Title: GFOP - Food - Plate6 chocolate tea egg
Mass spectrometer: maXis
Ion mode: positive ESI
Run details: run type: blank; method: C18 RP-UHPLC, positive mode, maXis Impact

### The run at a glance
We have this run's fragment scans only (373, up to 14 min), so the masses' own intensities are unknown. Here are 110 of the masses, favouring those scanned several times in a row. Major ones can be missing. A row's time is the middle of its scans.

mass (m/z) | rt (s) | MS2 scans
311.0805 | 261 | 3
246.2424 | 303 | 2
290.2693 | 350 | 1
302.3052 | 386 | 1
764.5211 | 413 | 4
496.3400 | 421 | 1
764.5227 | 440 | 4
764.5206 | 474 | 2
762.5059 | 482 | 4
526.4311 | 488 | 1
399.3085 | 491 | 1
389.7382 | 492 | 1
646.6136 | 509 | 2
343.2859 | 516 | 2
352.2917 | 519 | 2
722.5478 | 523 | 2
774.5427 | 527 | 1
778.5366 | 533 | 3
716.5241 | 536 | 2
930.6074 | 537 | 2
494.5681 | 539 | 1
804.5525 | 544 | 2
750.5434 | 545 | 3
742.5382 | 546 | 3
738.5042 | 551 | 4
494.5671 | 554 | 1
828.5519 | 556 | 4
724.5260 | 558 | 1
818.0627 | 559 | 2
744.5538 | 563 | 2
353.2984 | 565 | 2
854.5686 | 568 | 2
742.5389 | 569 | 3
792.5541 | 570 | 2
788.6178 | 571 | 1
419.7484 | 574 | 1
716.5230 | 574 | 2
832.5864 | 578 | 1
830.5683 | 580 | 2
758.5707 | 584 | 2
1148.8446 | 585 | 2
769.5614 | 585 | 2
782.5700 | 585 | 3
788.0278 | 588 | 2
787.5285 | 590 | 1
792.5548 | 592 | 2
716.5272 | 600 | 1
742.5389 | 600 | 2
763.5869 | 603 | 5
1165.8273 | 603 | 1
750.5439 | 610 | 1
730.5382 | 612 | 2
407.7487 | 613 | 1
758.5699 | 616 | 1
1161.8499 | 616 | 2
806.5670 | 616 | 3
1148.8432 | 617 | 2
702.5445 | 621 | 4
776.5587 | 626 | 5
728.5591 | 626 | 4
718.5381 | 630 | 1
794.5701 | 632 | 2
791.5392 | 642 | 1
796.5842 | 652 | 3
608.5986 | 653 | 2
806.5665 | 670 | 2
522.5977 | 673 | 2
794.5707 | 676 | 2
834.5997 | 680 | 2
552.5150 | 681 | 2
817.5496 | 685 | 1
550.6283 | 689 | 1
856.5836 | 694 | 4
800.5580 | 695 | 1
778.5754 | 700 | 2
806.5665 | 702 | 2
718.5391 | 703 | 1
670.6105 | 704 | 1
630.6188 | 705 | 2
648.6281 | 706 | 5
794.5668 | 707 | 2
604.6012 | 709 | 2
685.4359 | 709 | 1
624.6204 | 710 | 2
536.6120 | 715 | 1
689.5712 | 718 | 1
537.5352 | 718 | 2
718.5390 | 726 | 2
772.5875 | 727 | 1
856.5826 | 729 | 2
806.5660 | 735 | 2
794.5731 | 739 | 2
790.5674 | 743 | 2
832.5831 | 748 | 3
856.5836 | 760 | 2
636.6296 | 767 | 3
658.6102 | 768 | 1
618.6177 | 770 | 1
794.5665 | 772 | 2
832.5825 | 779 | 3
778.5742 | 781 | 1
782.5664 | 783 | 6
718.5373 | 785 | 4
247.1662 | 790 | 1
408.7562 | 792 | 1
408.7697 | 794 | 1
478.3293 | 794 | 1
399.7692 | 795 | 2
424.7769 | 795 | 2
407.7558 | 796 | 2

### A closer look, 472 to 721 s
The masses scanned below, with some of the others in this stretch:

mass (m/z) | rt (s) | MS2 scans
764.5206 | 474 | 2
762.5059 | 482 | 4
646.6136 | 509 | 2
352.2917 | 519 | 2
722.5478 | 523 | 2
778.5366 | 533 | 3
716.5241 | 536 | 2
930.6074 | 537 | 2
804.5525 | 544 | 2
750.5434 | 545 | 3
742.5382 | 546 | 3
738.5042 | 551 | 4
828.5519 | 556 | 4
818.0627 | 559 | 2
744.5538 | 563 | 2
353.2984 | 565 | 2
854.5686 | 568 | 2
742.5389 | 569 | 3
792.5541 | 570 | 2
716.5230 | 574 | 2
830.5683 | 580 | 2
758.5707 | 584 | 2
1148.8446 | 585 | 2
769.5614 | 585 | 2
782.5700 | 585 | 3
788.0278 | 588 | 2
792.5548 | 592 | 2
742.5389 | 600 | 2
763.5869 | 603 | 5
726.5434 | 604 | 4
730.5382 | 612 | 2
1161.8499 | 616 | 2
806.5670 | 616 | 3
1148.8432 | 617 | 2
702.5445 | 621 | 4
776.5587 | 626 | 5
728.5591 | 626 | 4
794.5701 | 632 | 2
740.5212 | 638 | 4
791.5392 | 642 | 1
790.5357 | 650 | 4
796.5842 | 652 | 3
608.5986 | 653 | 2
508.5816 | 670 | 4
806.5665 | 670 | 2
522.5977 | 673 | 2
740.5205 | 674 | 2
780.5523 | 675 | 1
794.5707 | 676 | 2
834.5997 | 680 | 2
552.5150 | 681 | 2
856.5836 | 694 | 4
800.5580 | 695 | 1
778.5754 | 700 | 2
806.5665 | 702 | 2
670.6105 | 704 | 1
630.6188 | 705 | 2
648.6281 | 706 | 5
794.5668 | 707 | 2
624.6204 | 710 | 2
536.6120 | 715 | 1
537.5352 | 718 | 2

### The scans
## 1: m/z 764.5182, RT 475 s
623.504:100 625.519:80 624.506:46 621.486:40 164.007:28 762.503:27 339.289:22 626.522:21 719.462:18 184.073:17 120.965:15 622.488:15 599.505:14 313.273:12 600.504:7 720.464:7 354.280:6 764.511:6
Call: Ion formula probably C43H75NO8P+.
Annotated peaks:
m/z 719.462 C41H68O8P+ loss of C2H7N
m/z 625.519 C41H69O4+
m/z 623.504 C41H67O4+
m/z 599.505 C39H67O4+
m/z 354.280 C24H36NO+
m/z 339.289 C21H39O3+
m/z 313.273 C19H37O3+

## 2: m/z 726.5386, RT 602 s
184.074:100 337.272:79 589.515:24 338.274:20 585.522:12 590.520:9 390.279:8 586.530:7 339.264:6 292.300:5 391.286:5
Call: Ion formula C41H77NO7P+; adduct and structure open.

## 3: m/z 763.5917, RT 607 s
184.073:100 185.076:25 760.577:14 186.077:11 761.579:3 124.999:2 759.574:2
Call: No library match. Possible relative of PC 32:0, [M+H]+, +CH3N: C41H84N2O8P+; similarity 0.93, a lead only. No confident formula.

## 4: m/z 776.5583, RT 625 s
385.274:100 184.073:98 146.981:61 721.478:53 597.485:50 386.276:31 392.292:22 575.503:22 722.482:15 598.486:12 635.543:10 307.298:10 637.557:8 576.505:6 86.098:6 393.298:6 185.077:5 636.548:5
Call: Ion formula probably C45H79NO7P+.
Annotated peaks:
m/z 637.557 C43H73O3+
m/z 635.543 C43H71O3+
m/z 575.503 C37H67O4+
m/z 392.292 C20H43NO4P+
m/z 385.274 C25H37O3+
m/z 307.298 C21H39O+

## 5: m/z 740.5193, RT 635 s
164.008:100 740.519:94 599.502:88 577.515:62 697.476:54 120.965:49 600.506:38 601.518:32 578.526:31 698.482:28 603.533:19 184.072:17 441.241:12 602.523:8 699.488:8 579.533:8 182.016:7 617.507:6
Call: Ion formula probably C39H76NNaO8P+. Class: Glycerophospholipids.
Annotated peaks:
m/z 740.519 C39H76NNaO8P+ precursor
m/z 697.476 C37H71NaO8P+ loss of C2H5N
m/z 603.533 C37H72NaO4+
m/z 601.518 C37H70NaO4+
m/z 599.502 C37H68NaO4+
m/z 577.515 C35H70NaO4+
m/z 164.008 C2H8NNaO4P+

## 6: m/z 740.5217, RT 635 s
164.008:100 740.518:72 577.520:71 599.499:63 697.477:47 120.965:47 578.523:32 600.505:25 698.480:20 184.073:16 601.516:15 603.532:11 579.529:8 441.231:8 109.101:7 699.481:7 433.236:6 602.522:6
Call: Ion formula probably C39H76NNaO8P+. Class: Glycerophospholipids.
Annotated peaks:
m/z 740.518 C39H76NNaO8P+ precursor
m/z 697.477 C37H71NaO8P+ loss of C2H5N
m/z 603.532 C37H72NaO4+
m/z 601.516 C37H70NaO4+
m/z 599.499 C37H68NaO4+
m/z 433.236 C21H38O7P+
m/z 164.008 C2H8NNaO4P+
m/z 109.101 C8H13+

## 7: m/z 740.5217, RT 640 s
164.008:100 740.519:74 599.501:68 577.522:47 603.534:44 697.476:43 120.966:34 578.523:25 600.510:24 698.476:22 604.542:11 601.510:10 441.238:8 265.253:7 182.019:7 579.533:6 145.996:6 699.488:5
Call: Probably PE 34:1, C39H76NO8P, as [M+Na]+. A better scan would help confirm this.
Annotated peaks:
m/z 740.519 C39H76NNaO8P+ precursor
m/z 698.476 C36H70NNaO8P+ loss of C3H6
m/z 697.476 C37H71NaO8P+ loss of C2H5N
m/z 604.542 C35H75NO4P+
m/z 603.534 C37H72NaO4+
m/z 599.501 C37H68NaO4+
m/z 577.522 C37H69O4+
m/z 441.238 C21H39NaO6P+
m/z 265.253 C18H33O+
m/z 182.019 C2H10NNaO5P+
m/z 164.008 C2H8NNaO4P+

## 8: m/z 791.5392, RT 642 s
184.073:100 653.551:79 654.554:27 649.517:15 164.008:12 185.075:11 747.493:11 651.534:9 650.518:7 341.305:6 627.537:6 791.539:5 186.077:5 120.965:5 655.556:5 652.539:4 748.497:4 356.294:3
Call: Ion formula probably C45H77NO8P+. The selected precursor is its M+1 isotope peak.

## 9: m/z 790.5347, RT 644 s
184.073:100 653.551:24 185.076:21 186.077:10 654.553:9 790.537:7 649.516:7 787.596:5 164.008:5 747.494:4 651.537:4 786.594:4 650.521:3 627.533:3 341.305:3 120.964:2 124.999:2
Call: Ion formula probably C45H77NO8P+. Class: Glycerophospholipids.
Annotated peaks:
m/z 790.537 C45H77NO8P+ precursor
m/z 747.494 C43H72O8P+ loss of C2H5N
m/z 653.551 C43H73O4+

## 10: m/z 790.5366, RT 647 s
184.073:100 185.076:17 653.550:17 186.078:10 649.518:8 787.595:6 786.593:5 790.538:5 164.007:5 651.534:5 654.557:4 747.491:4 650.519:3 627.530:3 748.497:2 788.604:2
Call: Ion formula probably C45H77NO8P+. Class: Glycerophospholipids.
Annotated peaks:
m/z 653.550 C43H73O4+
m/z 651.534 C43H71O4+

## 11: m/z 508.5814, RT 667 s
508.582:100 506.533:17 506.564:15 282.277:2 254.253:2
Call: Ion formula probably C35H74N+.

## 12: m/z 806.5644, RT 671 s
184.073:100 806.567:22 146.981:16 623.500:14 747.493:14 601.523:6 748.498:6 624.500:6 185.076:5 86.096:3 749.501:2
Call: C46H81NO8P+; most likely C46H80NO8P as [M+H]+. No structure assigned. Class: Glycerophospholipids.
Annotated peaks:
m/z 806.567 C46H81NO8P+ precursor
m/z 747.493 C43H72O8P+ loss of C3H9N
m/z 624.500 C40H66NO4+

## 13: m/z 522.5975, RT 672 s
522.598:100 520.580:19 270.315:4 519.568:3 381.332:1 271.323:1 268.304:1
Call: C36H76N+; most likely C36H75N as [M+H]+. No structure assigned.

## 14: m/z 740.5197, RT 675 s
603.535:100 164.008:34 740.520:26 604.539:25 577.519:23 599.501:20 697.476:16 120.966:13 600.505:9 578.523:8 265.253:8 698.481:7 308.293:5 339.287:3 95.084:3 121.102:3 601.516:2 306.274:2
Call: Ion formula C41H75NO8P+; adduct and structure open. Class: Glycerophospholipids. A better scan would help confirm this.
Annotated peaks:
m/z 740.520 C41H75NO8P+ precursor
m/z 697.476 C39H70O8P+ loss of C2H5N
m/z 603.535 C39H71O4+
m/z 599.501 C39H67O4+
m/z 577.519 C37H69O4+
m/z 308.293 C20H38NO+
m/z 265.253 C18H33O+

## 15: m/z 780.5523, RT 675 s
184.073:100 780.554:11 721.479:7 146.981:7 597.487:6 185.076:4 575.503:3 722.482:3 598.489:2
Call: Ion formula probably C42H80NNaO8P+. Class: Glycerophospholipids.
Annotated peaks:
m/z 780.554 C42H80NNaO8P+ precursor
m/z 721.479 C39H71NaO8P+ loss of C3H9N
m/z 146.981 C2H5NaO4P+

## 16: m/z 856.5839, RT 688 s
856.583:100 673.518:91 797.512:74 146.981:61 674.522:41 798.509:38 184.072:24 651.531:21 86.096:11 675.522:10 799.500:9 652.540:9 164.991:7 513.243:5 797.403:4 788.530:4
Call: A weak lead: PC 40:6, C48H84NO8P, [M+Na]+.
Annotated peaks:
m/z 856.583 C48H84NNaO8P+ precursor
m/z 798.509 C44H74NNaO8P+ loss of C4H10
m/z 797.512 C45H75NaO8P+ loss of C3H9N
m/z 86.096 C5H12N+

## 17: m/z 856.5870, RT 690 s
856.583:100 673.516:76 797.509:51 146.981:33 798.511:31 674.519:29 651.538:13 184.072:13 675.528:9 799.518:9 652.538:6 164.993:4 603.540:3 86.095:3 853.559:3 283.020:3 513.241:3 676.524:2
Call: A weak lead: PC 40:6, C48H84NO8P, [M+Na]+.
Annotated peaks:
m/z 856.583 C48H84NNaO8P+ precursor
m/z 797.509 C45H75NaO8P+ loss of C3H9N
m/z 652.538 C37H76NNaO4P+
m/z 164.993 C2H7NaO5P+

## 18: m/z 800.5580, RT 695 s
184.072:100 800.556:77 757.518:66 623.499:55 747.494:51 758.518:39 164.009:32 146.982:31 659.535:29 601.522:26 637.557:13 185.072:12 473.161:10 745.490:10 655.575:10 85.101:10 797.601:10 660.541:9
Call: Ion formula probably C45H80NNaO7P+. Class: Glycerophospholipids. This ion alone may not settle the call.
Annotated peaks:
m/z 800.556 C45H80NNaO7P+ precursor
m/z 757.518 C43H75NaO7P+ loss of C2H5N
m/z 164.009 C2H8NNaO4P+
m/z 146.982 C2H5NaO4P+
m/z 85.101 C6H13+

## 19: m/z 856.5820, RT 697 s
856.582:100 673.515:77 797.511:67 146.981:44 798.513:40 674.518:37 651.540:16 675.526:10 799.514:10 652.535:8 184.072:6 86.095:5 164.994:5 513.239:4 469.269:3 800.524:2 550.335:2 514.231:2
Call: A weak lead: PC 40:6, C48H84NO8P, [M+Na]+.
Annotated peaks:
m/z 856.582 C48H84NNaO8P+ precursor
m/z 798.513 C45H76NaO8P+•
m/z 797.511 C45H75NaO8P+ loss of C3H9N
m/z 513.239 C27H39NaO6P+
m/z 146.981 C2H5NaO4P+

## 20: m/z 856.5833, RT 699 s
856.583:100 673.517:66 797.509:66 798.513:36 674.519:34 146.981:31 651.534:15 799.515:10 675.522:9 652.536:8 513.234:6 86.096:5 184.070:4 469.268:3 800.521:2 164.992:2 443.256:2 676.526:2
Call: A weak lead: PC 40:6, C48H84NO8P, [M+Na]+.
Annotated peaks:
m/z 856.583 C48H84NNaO8P+ precursor
m/z 798.513 C45H76NaO8P+•
m/z 797.509 C45H75NaO8P+ loss of C3H9N
m/z 469.268 C23H43NaO6P+
m/z 146.981 C2H5NaO4P+
m/z 86.096 C5H12N+

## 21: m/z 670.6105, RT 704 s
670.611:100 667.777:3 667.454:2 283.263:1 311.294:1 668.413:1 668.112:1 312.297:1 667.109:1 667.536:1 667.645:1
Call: Ion formula C42H81NNaO3+; adduct and structure open. This ion alone may not settle the call.

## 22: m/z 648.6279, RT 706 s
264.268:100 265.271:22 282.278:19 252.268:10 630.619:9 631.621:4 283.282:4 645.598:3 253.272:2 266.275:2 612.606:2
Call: Fragments are those of a ceramide. Mass fits Cer 18:1;O2/24:1, C42H81NO3, as [M+H]+.
Annotated peaks:
m/z 630.619 C42H80NO2+ loss of H2O
m/z 282.278 C18H36NO+
m/z 264.268 C18H34N+
m/z 252.268 C17H34N+

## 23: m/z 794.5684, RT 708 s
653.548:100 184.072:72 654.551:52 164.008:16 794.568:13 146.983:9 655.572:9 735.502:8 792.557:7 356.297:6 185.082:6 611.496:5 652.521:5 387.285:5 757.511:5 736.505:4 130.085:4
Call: Ion formula C45H81NO8P+; adduct and structure open. Class: Glycerophospholipids.

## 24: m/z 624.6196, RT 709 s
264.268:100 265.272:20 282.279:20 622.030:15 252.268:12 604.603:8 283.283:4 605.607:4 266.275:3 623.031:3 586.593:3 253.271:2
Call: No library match. Candidate ion formulas, none certain: C42H78N3+ 0.13.

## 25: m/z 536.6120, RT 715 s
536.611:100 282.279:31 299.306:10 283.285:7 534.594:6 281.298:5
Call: Ion formula probably C37H78N+.

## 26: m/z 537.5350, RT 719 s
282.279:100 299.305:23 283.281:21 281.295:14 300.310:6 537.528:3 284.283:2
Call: Tentatively N-[2-(hexadecanoylamino)ethyl]hexadecanamide, CCCCCCCCCCCCCCCC(=O)NCCNC(=O)CCCCCCCCCCCCCCC or a related isomer (C34H68N2O2, [M+H]+). Class: Fatty Acyls.
Annotated peaks:
m/z 299.305 C18H39N2O+
m/z 282.279 C18H36NO+
m/z 281.295 C18H37N2+

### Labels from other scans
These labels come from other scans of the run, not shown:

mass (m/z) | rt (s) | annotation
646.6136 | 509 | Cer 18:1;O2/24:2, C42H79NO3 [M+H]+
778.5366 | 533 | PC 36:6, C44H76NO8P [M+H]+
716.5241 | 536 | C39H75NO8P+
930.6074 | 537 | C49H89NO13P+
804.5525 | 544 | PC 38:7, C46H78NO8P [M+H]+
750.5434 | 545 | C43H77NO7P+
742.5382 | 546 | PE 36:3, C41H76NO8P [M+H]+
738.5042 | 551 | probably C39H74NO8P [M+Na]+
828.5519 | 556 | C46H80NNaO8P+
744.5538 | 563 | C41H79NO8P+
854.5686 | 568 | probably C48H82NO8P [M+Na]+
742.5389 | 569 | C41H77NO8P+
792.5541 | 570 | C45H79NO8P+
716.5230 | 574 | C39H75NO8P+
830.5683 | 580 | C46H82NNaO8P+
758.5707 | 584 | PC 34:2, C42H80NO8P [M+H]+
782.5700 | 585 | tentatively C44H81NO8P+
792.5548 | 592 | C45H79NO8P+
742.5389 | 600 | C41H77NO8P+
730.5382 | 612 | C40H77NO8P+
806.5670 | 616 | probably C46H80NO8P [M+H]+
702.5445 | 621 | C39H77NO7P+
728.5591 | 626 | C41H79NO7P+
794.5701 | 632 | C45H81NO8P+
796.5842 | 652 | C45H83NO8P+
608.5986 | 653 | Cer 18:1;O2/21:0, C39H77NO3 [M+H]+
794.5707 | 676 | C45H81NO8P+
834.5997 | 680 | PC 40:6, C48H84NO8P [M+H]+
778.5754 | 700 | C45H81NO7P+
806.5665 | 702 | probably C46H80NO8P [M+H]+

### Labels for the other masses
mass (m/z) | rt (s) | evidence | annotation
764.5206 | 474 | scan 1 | tentatively C43H75NO8P+
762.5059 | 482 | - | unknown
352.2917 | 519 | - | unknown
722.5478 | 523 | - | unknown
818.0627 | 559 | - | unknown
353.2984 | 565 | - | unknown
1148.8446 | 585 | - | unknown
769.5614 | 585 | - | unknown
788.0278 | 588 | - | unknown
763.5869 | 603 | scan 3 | unknown
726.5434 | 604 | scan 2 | probably C41H77NO7P+
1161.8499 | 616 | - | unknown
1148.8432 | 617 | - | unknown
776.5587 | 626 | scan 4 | tentatively C45H79NO7P+
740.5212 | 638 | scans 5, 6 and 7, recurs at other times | likely PE 34:1, C39H76NO8P [M+Na]+ (perhaps background, or a peak's tail)
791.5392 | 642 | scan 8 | perhaps an isotope peak of C45H77NO8P+
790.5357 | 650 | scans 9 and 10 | tentatively C45H77NO8P+
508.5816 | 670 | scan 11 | tentatively C35H74N+
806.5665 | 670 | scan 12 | probably C46H80NO8P [M+H]+
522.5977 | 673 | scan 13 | probably C36H75N [M+H]+
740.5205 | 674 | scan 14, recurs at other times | probably C41H75NO8P+ (perhaps background, or a peak's tail)
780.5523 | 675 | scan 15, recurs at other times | tentatively C42H80NNaO8P+ (perhaps background, or a peak's tail)
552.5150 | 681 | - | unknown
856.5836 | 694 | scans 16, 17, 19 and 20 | tentatively PC 40:6, C48H84NO8P [M+Na]+
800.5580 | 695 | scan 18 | tentatively C45H80NNaO7P+
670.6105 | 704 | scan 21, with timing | probably [M+Na]+ of the molecule that gives 648.6281 (Cer 18:1;O2/24:1)
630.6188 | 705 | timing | probably [M+H-H2O]+ of the molecule that gives 648.6281 (Cer 18:1;O2/24:1)
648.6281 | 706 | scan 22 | Cer 18:1;O2/24:1, C42H81NO3 [M+H]+
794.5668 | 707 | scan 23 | C45H81NO8P+
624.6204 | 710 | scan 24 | unknown
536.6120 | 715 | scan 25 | tentatively C37H78N+
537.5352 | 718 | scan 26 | tentatively N-[2-(hexadecanoylamino)ethyl]hexadecanamide or an isomer, C34H68N2O2 [M+H]+, usually a lab contaminant

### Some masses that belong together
- At 706 s, 3 masses probably come from one molecule, Cer 18:1;O2/24:1 (C42H81NO3): 648.6281 [M+H]+, 670.6105 [M+Na]+ and 630.6188 [M+H-H2O]+.